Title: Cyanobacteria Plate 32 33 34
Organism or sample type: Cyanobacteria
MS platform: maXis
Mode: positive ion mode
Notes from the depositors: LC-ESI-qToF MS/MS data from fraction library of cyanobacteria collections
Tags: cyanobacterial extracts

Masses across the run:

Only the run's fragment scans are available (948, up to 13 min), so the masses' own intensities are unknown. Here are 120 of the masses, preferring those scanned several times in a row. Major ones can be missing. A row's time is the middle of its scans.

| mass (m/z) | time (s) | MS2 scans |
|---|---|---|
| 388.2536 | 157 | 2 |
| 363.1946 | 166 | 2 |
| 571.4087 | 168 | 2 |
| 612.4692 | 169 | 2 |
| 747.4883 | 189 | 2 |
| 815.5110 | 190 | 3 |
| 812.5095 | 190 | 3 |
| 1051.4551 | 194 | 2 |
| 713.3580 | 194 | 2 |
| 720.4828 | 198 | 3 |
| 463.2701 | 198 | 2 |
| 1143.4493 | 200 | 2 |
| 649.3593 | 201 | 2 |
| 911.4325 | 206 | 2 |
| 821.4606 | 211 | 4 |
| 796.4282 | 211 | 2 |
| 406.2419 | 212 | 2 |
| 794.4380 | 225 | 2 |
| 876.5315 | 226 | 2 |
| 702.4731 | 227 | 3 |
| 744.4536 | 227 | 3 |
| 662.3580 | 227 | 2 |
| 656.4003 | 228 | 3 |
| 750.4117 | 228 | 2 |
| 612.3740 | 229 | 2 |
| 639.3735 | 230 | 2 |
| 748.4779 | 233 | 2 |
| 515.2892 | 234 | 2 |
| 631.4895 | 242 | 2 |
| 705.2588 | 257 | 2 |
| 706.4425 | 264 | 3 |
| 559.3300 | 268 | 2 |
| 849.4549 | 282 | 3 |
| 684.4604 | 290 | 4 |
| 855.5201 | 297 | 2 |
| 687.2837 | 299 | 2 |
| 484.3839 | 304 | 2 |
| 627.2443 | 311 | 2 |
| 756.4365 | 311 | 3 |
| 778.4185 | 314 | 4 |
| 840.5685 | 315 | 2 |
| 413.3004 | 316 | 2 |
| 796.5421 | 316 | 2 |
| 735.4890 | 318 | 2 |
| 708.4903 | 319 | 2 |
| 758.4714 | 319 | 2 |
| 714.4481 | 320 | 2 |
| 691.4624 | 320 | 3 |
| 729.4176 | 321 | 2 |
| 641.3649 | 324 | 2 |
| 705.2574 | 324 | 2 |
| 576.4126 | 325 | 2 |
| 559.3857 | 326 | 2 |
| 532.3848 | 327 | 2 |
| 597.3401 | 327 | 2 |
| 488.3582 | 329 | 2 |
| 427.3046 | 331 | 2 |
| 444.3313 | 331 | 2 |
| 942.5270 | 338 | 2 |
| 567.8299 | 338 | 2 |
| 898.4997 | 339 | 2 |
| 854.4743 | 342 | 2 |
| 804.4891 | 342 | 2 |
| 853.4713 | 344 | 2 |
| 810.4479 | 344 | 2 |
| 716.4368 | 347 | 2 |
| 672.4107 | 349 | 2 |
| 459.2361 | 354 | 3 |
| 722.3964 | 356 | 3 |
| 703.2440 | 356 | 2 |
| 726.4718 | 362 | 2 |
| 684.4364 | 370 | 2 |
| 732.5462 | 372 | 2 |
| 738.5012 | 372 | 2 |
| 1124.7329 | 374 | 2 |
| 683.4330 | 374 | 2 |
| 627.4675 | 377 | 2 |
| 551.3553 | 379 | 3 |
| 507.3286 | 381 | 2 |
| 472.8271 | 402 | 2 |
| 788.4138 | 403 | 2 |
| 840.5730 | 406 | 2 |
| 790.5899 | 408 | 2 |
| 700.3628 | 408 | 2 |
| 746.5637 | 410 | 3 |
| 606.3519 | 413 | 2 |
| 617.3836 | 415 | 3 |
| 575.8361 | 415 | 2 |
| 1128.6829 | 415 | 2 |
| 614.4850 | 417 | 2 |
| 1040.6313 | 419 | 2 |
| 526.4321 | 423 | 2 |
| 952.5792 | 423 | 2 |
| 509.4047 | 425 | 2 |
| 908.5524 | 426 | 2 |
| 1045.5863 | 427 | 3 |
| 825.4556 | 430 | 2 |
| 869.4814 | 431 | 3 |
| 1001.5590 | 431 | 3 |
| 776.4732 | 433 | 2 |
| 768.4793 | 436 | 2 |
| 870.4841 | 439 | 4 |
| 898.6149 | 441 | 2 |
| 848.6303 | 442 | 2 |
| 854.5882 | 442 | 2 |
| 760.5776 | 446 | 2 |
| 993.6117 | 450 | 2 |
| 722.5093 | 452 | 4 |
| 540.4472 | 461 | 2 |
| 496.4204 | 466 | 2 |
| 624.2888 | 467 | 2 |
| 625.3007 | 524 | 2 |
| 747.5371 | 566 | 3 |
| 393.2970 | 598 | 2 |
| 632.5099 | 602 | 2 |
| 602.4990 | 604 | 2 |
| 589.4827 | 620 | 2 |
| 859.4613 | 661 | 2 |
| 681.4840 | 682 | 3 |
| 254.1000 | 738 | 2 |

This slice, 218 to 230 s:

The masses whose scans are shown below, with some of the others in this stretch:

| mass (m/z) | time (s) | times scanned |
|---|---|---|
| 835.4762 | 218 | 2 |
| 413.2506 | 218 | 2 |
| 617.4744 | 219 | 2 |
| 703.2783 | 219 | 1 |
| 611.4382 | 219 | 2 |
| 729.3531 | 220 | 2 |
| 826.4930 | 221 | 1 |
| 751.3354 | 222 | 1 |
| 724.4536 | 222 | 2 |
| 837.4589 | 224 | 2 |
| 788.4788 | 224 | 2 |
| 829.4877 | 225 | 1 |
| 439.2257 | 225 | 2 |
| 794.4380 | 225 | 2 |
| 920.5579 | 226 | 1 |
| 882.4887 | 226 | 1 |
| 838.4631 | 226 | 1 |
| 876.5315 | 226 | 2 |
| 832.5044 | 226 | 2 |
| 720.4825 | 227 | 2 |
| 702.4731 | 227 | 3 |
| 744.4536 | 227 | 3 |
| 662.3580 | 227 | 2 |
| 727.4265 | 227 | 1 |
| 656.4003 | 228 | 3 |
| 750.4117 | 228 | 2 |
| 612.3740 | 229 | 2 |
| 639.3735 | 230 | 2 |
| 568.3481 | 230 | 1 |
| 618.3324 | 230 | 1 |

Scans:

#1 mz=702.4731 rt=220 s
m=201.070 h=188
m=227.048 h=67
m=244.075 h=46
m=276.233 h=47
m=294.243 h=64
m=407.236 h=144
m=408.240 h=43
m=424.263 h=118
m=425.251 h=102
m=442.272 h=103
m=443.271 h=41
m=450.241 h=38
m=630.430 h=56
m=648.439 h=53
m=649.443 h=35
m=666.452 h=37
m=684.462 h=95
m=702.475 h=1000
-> Neutral losses: H2O to 684.462, 2 H2O to 666.452, 3 H2O to 648.439. Ranked ion formulas (unconfirmed): C36H68N3O8S+ 0.39.

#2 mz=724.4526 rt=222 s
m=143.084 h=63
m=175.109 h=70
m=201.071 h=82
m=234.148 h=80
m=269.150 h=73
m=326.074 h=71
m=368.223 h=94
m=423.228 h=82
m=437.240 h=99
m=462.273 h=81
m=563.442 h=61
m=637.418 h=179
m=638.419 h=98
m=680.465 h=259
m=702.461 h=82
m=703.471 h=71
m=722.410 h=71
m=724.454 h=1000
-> Neutral losses: CO2 to 680.465.

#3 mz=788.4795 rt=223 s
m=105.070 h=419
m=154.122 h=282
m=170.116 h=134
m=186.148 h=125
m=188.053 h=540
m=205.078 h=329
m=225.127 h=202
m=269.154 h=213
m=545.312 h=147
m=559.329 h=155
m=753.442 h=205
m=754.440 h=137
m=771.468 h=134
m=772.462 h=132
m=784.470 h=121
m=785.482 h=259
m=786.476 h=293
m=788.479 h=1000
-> Ion formula probably C40H70NO14+. A better scan would help confirm this.

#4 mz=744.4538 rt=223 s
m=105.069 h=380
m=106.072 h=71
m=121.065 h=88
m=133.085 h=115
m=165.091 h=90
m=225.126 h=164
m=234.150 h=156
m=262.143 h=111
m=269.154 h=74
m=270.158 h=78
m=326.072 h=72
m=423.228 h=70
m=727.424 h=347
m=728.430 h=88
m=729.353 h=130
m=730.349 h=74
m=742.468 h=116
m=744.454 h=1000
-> Ion formula probably C38H66NO13+. A better scan would help confirm this.
Peak formulas, by exact mass: 105.069 = C8H9+; 121.065 = C8H9O+; 133.085 = C6H13O3+; 165.091 = C10H13O2+; 225.126 = C16H17O+; 234.150 = C14H20NO2+; 262.143 = C15H20NO3+; 269.154 = C18H21O2+; 326.072 = C10H16NO11+; 423.228 = C22H33NO7+•; 727.424 = C38H63O13+ (NH3 lost); 728.430 = C38H64O13+•; 744.454 = C38H66NO13+ (precursor)

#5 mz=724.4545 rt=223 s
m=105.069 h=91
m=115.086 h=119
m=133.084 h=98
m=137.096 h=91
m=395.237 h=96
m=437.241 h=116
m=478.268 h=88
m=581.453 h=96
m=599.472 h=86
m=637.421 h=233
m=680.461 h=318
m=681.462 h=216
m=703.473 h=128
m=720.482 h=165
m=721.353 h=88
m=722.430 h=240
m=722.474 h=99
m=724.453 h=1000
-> Neutral losses: CO2 to 680.461. Small ions: 137.096 C9H13O+, 115.086 C5H11N2O+.

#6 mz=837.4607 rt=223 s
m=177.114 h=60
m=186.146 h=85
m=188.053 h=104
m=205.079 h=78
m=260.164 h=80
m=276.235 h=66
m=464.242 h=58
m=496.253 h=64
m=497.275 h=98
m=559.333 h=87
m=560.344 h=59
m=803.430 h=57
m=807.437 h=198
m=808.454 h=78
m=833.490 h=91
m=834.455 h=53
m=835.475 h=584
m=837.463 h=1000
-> Ion formula probably C42H70NaO15+. Another ion of the same compound would help confirm this.

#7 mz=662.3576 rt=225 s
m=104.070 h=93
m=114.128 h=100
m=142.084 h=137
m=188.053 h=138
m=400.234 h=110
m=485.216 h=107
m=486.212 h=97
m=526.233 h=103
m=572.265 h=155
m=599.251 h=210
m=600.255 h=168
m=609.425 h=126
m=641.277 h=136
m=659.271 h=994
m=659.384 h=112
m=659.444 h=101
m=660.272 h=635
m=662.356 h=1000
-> Small ions: 114.128 C7H16N+, 104.070 C4H10NO2+.

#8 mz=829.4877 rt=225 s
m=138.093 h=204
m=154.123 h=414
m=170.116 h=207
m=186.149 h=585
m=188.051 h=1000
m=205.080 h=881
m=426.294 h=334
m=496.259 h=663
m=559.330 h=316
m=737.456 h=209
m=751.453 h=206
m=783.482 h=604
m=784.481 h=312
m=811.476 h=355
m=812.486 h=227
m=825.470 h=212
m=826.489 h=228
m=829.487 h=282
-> Neutral losses: H2O to 811.476, CH2O2 to 783.482.

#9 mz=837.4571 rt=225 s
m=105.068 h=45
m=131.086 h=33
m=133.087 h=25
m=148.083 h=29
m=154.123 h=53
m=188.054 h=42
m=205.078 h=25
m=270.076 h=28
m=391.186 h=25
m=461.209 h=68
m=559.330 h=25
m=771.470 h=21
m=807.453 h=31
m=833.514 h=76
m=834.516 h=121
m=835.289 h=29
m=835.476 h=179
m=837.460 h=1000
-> Ion formula probably C42H70NaO15+. Another ion of the same compound would help confirm this.

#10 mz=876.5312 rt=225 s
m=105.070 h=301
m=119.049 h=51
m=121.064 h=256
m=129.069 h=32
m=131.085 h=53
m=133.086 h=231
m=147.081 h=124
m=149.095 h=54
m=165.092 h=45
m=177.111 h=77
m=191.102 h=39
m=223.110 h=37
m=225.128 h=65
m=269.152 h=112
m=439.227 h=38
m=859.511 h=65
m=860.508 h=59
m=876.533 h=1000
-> Ion formula probably C44H78NO16+.
Peak formulas, by exact mass: 105.070 = C8H9+; 119.049 = C8H7O+; 121.064 = C8H9O+; 129.069 = C10H9+; 131.085 = C10H11+; 133.086 = C6H13O3+; 147.081 = C10H11O+; 149.095 = C10H13O+; 177.111 = C8H17O4+; 223.110 = C16H15O+; 225.128 = C16H17O+; 269.152 = C18H21O2+; 439.227 = C30H31O3+; 860.508 = C44H76O16+•; 876.533 = C44H78NO16+ (precursor)
Ranked candidates for C44H74O16 [M+NH4]+: 0.06 OCCOCCOCCOCCOCCOCCOCCOCCOCCOCCOCCOCCOCCOCCOCCOc1ccc(CCc2ccccc2)cc1 (in silico); 0.04 CC(c1ccccc1)c1ccc(OCCOCCOCCOCCOCCOCCOCCOCCOCCOCCOCCOCCOCCOCCOCCO)cc1 (in silico); 0.90 not listed

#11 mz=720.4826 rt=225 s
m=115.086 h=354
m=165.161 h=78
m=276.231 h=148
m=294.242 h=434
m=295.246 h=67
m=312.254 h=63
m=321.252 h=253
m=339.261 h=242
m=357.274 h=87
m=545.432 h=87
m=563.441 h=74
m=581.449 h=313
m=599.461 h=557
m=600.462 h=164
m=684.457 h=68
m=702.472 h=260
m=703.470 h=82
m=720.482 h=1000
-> Neutral losses: H2O to 702.472, 2 H2O to 684.457. Small ions: 115.086 C5H11N2O+.

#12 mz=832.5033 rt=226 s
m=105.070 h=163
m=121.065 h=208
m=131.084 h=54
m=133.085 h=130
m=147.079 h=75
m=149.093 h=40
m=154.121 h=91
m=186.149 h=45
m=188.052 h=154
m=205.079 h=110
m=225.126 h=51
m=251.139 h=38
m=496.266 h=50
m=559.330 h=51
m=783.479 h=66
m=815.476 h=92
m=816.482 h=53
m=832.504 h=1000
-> Ion formula probably C42H74NO15+. A better scan would help confirm this.
Peak formulas, by exact mass: 105.070 = C8H9+; 121.065 = C8H9O+; 131.084 = C10H11+; 133.085 = C6H13O3+; 154.121 = C9H16NO+; 186.149 = C10H20NO2+; 225.126 = C16H17O+; 496.266 = C26H40O9+•; 559.330 = C25H51O13+; 783.479 = C41H69NO13+•; 815.476 = C42H71O15+ (NH3 lost); 816.482 = C42H72O15+•; 832.504 = C42H74NO15+ (precursor)

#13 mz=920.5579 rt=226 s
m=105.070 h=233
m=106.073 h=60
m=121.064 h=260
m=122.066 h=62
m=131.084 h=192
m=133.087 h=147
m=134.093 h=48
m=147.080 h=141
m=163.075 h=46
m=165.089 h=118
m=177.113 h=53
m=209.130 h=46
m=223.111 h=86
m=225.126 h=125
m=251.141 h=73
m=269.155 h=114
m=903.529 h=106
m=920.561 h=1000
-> Ion formula probably C46H82NO17+.
Peak formulas, by exact mass: 105.070 = C8H9+; 121.064 = C8H9O+; 133.087 = C6H13O3+; 147.080 = C10H11O+; 163.075 = C10H11O2+; 177.113 = C8H17O4+; 223.111 = C16H15O+; 269.155 = C18H21O2+; 903.529 = C46H79O17+ (NH3 lost); 920.561 = C46H82NO17+ (precursor)

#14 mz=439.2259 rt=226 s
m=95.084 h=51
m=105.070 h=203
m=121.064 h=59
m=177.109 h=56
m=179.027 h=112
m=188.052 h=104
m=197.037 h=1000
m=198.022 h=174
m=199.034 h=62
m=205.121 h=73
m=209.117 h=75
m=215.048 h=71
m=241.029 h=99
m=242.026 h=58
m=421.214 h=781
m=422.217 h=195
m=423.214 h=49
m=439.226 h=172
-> Neutral losses: H2O to 421.214. Small ions: 105.070 C8H9+. Ranked ion formulas (unconfirmed): C22H35N2O5S+ 0.32.

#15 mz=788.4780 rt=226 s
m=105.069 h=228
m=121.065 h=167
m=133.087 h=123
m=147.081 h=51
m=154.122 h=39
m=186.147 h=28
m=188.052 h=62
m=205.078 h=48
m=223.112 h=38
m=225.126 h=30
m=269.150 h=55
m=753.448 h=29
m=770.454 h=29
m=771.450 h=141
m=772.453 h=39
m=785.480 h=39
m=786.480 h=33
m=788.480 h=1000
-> Ion C40H70NO14+, likely [M+NH4]+ of C40H66O14; structure open. A better scan would help confirm this.
Peak formulas, by exact mass: 105.069 = C8H9+; 121.065 = C8H9O+; 133.087 = C6H13O3+; 147.081 = C10H11O+; 154.122 = C9H16NO+; 223.112 = C16H15O+; 225.126 = C16H17O+; 771.450 = C40H67O14+ (NH3 lost); 788.480 = C40H70NO14+ (precursor)

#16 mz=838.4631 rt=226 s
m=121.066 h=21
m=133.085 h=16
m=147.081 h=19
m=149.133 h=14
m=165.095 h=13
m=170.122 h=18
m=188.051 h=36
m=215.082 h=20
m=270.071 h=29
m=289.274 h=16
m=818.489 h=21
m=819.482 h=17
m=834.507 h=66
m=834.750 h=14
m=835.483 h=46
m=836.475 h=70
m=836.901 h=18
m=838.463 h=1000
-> Small ions: 149.133 C11H17+.

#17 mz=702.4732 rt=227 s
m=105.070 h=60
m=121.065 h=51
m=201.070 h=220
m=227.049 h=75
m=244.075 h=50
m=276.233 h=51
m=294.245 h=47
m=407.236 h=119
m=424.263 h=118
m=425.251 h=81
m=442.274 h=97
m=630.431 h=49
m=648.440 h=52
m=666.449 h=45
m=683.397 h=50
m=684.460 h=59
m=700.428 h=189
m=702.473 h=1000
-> Neutral losses: H2O to 684.460, 2 H2O to 666.449, 3 H2O to 648.440. Small ions: 105.070 C8H9+.

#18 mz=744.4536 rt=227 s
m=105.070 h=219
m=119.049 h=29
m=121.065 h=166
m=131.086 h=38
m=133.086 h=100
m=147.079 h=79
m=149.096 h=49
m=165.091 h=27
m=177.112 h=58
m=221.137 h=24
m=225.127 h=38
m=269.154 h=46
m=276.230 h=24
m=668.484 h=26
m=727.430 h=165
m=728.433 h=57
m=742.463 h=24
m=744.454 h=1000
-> Ion C38H66NO13+, likely [M+NH4]+ of C38H62O13; structure open.
Peak formulas, by exact mass: 105.070 = C8H9+; 119.049 = C8H7O+; 121.065 = C8H9O+; 131.086 = C10H11+; 133.086 = C6H13O3+; 149.096 = C10H13O+; 165.091 = C10H13O2+; 177.112 = C8H17O4+; 221.137 = C10H21O5+; 225.127 = C16H17O+; 269.154 = C18H21O2+; 727.430 = C38H63O13+ (NH3 lost); 744.454 = C38H66NO13+ (precursor)
Ranked candidates for C38H62O13 [M+NH4]+: 0.09 OCCOCCOCCOCCOCCOCCOCCOCCOCCOCCOCCOCCOc1ccc(CCc2ccccc2)cc1 (in silico); 0.04 CC(c1ccccc1)c1ccc(OCCOCCOCCOCCOCCOCCOCCOCCOCCOCCOCCOCCO)cc1 (in silico); 0.03 OCCOCCOCCOCCOCCOCCOCCOCCOCCOCCOCCOCCOc1ccccc1CCc1ccccc1 (in silico); 0.84 not listed

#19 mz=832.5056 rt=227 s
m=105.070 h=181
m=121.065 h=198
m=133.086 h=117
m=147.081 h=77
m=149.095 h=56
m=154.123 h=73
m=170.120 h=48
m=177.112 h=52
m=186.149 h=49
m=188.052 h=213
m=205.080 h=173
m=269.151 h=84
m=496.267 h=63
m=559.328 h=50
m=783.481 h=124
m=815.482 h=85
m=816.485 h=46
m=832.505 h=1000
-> Ion formula probably C42H74NO15+. A better scan would help confirm this.
Peak formulas, by exact mass: 105.070 = C8H9+; 121.065 = C8H9O+; 133.086 = C6H13O3+; 147.081 = C10H11O+; 149.095 = C10H13O+; 154.123 = C9H16NO+; 177.112 = C8H17O4+; 186.149 = C10H20NO2+; 496.267 = C26H40O9+•; 783.481 = C41H69NO13+•; 815.482 = C42H71O15+ (NH3 lost); 816.485 = C42H72O15+•; 832.505 = C42H74NO15+ (precursor)

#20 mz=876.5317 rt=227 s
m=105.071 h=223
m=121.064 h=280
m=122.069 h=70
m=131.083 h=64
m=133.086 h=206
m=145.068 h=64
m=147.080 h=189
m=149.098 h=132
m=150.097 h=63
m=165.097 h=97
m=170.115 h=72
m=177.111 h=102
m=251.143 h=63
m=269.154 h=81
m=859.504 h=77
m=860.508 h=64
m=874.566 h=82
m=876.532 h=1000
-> Ion formula probably C44H78NO16+. A better scan would help confirm this.
Peak formulas, by exact mass: 105.071 = C8H9+; 121.064 = C8H9O+; 133.086 = C6H13O3+; 147.080 = C10H11O+; 177.111 = C8H17O4+; 251.143 = C18H19O+; 269.154 = C18H21O2+; 859.504 = C44H75O16+ (NH3 lost); 860.508 = C44H76O16+•; 876.532 = C44H78NO16+ (precursor)

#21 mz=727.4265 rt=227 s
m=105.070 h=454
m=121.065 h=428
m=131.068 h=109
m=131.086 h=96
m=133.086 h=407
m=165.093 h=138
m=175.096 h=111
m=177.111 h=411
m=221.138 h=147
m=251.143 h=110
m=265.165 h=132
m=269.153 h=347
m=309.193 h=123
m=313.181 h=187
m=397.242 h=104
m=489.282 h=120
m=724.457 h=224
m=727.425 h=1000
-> Appears at about the same time as scan 18, and together they fit one molecule, C38H62O13, as [M+NH4]+ there and [M+H]+ here. That would make the ion C38H63O13+.
Peak formulas, by exact mass: 105.070 = C8H9+; 121.065 = C8H9O+; 131.086 = C10H11+; 133.086 = C6H13O3+; 175.096 = C8H15O4+; 221.138 = C10H21O5+; 251.143 = C18H19O+; 265.165 = C12H25O6+; 269.153 = C18H21O2+; 313.181 = C20H25O3+; 397.242 = C18H37O9+; 489.282 = C28H41O7+; 727.425 = C38H63O13+ (precursor)

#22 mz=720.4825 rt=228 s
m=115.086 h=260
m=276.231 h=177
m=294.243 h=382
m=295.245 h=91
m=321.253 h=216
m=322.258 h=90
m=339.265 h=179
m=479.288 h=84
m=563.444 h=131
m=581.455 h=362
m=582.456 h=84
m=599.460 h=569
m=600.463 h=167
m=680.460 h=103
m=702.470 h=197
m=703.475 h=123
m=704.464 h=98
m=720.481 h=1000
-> Neutral losses: H2O to 702.470. Small ions: 115.086 C5H11N2O+. Ranked ion formulas (unconfirmed): C39H66N3O9+ 0.09.

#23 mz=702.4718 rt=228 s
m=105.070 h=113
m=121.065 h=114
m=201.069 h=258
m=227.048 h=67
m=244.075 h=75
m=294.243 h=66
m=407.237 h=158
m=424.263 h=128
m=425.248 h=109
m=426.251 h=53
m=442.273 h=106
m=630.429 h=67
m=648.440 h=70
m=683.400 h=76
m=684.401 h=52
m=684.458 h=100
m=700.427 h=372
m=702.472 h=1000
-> Neutral losses: H2O to 684.458, 3 H2O to 648.440. Small ions: 121.065 C8H9O+, 105.070 C8H9+.

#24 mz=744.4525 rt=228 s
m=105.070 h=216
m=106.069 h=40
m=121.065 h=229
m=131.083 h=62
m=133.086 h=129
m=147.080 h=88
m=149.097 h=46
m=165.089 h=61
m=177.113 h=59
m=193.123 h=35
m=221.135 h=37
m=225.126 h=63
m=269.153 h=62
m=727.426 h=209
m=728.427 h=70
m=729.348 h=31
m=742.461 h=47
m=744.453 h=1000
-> Ion C38H66NO13+, likely [M+NH4]+ of C38H62O13; structure open. A better scan would help confirm this.
Peak formulas, by exact mass: 105.070 = C8H9+; 121.065 = C8H9O+; 133.086 = C6H13O3+; 147.080 = C10H11O+; 149.097 = C10H13O+; 177.113 = C8H17O4+; 193.123 = C12H17O2+; 225.126 = C16H17O+; 269.153 = C18H21O2+; 727.426 = C38H63O13+ (NH3 lost); 744.453 = C38H66NO13+ (precursor)
Ranked candidates for C38H62O13 [M+NH4]+: 0.07 OCCOCCOCCOCCOCCOCCOCCOCCOCCOCCOCCOCCOc1ccc(CCc2ccccc2)cc1 (in silico); 0.03 CC(c1ccccc1)c1ccc(OCCOCCOCCOCCOCCOCCOCCOCCOCCOCCOCCOCCO)cc1 (in silico); 0.90 not listed

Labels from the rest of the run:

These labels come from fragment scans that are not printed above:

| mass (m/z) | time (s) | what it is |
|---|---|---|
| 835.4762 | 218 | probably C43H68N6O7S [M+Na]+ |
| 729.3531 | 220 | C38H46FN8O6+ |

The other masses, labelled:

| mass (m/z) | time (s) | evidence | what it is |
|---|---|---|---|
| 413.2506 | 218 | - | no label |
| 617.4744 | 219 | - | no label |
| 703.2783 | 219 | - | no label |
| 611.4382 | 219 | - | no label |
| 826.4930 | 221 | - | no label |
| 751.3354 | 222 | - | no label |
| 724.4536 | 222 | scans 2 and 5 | no label |
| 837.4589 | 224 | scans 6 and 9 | tentatively C42H70NaO15+ |
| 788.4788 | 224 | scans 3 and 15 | probably C40H66O14 [M+NH4]+, in a PEG-type series, so probably a contaminant |
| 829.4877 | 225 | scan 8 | no label |
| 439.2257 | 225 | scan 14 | no label |
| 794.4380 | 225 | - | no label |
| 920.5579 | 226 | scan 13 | tentatively C46H82NO17+, in a PEG-type series, so probably a contaminant |
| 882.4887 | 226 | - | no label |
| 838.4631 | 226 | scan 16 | no label |
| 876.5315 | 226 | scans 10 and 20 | tentatively C44H78NO16+, in a PEG-type series, so probably a contaminant |
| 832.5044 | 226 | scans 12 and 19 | tentatively C42H74NO15+, in a PEG-type series, so probably a contaminant |
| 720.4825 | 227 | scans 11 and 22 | no label |
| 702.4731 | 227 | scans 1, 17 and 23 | no label |
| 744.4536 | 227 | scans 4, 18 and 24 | probably C38H62O13 [M+NH4]+, in a PEG-type series, so probably a contaminant |
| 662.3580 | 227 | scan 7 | no label |
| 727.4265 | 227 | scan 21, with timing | probably [M+H]+ of the molecule that gives 744.4536 (C38H62O13), in a PEG-type series, so probably a contaminant |
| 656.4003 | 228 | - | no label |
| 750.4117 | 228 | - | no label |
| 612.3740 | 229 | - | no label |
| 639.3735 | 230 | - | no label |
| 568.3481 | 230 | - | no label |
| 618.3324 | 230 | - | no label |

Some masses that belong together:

- At 227 s, 2 masses probably come from one molecule, C38H62O13, in a PEG-type series, so probably a contaminant: 744.4536 [M+NH4]+ and 727.4265 [M+H]+.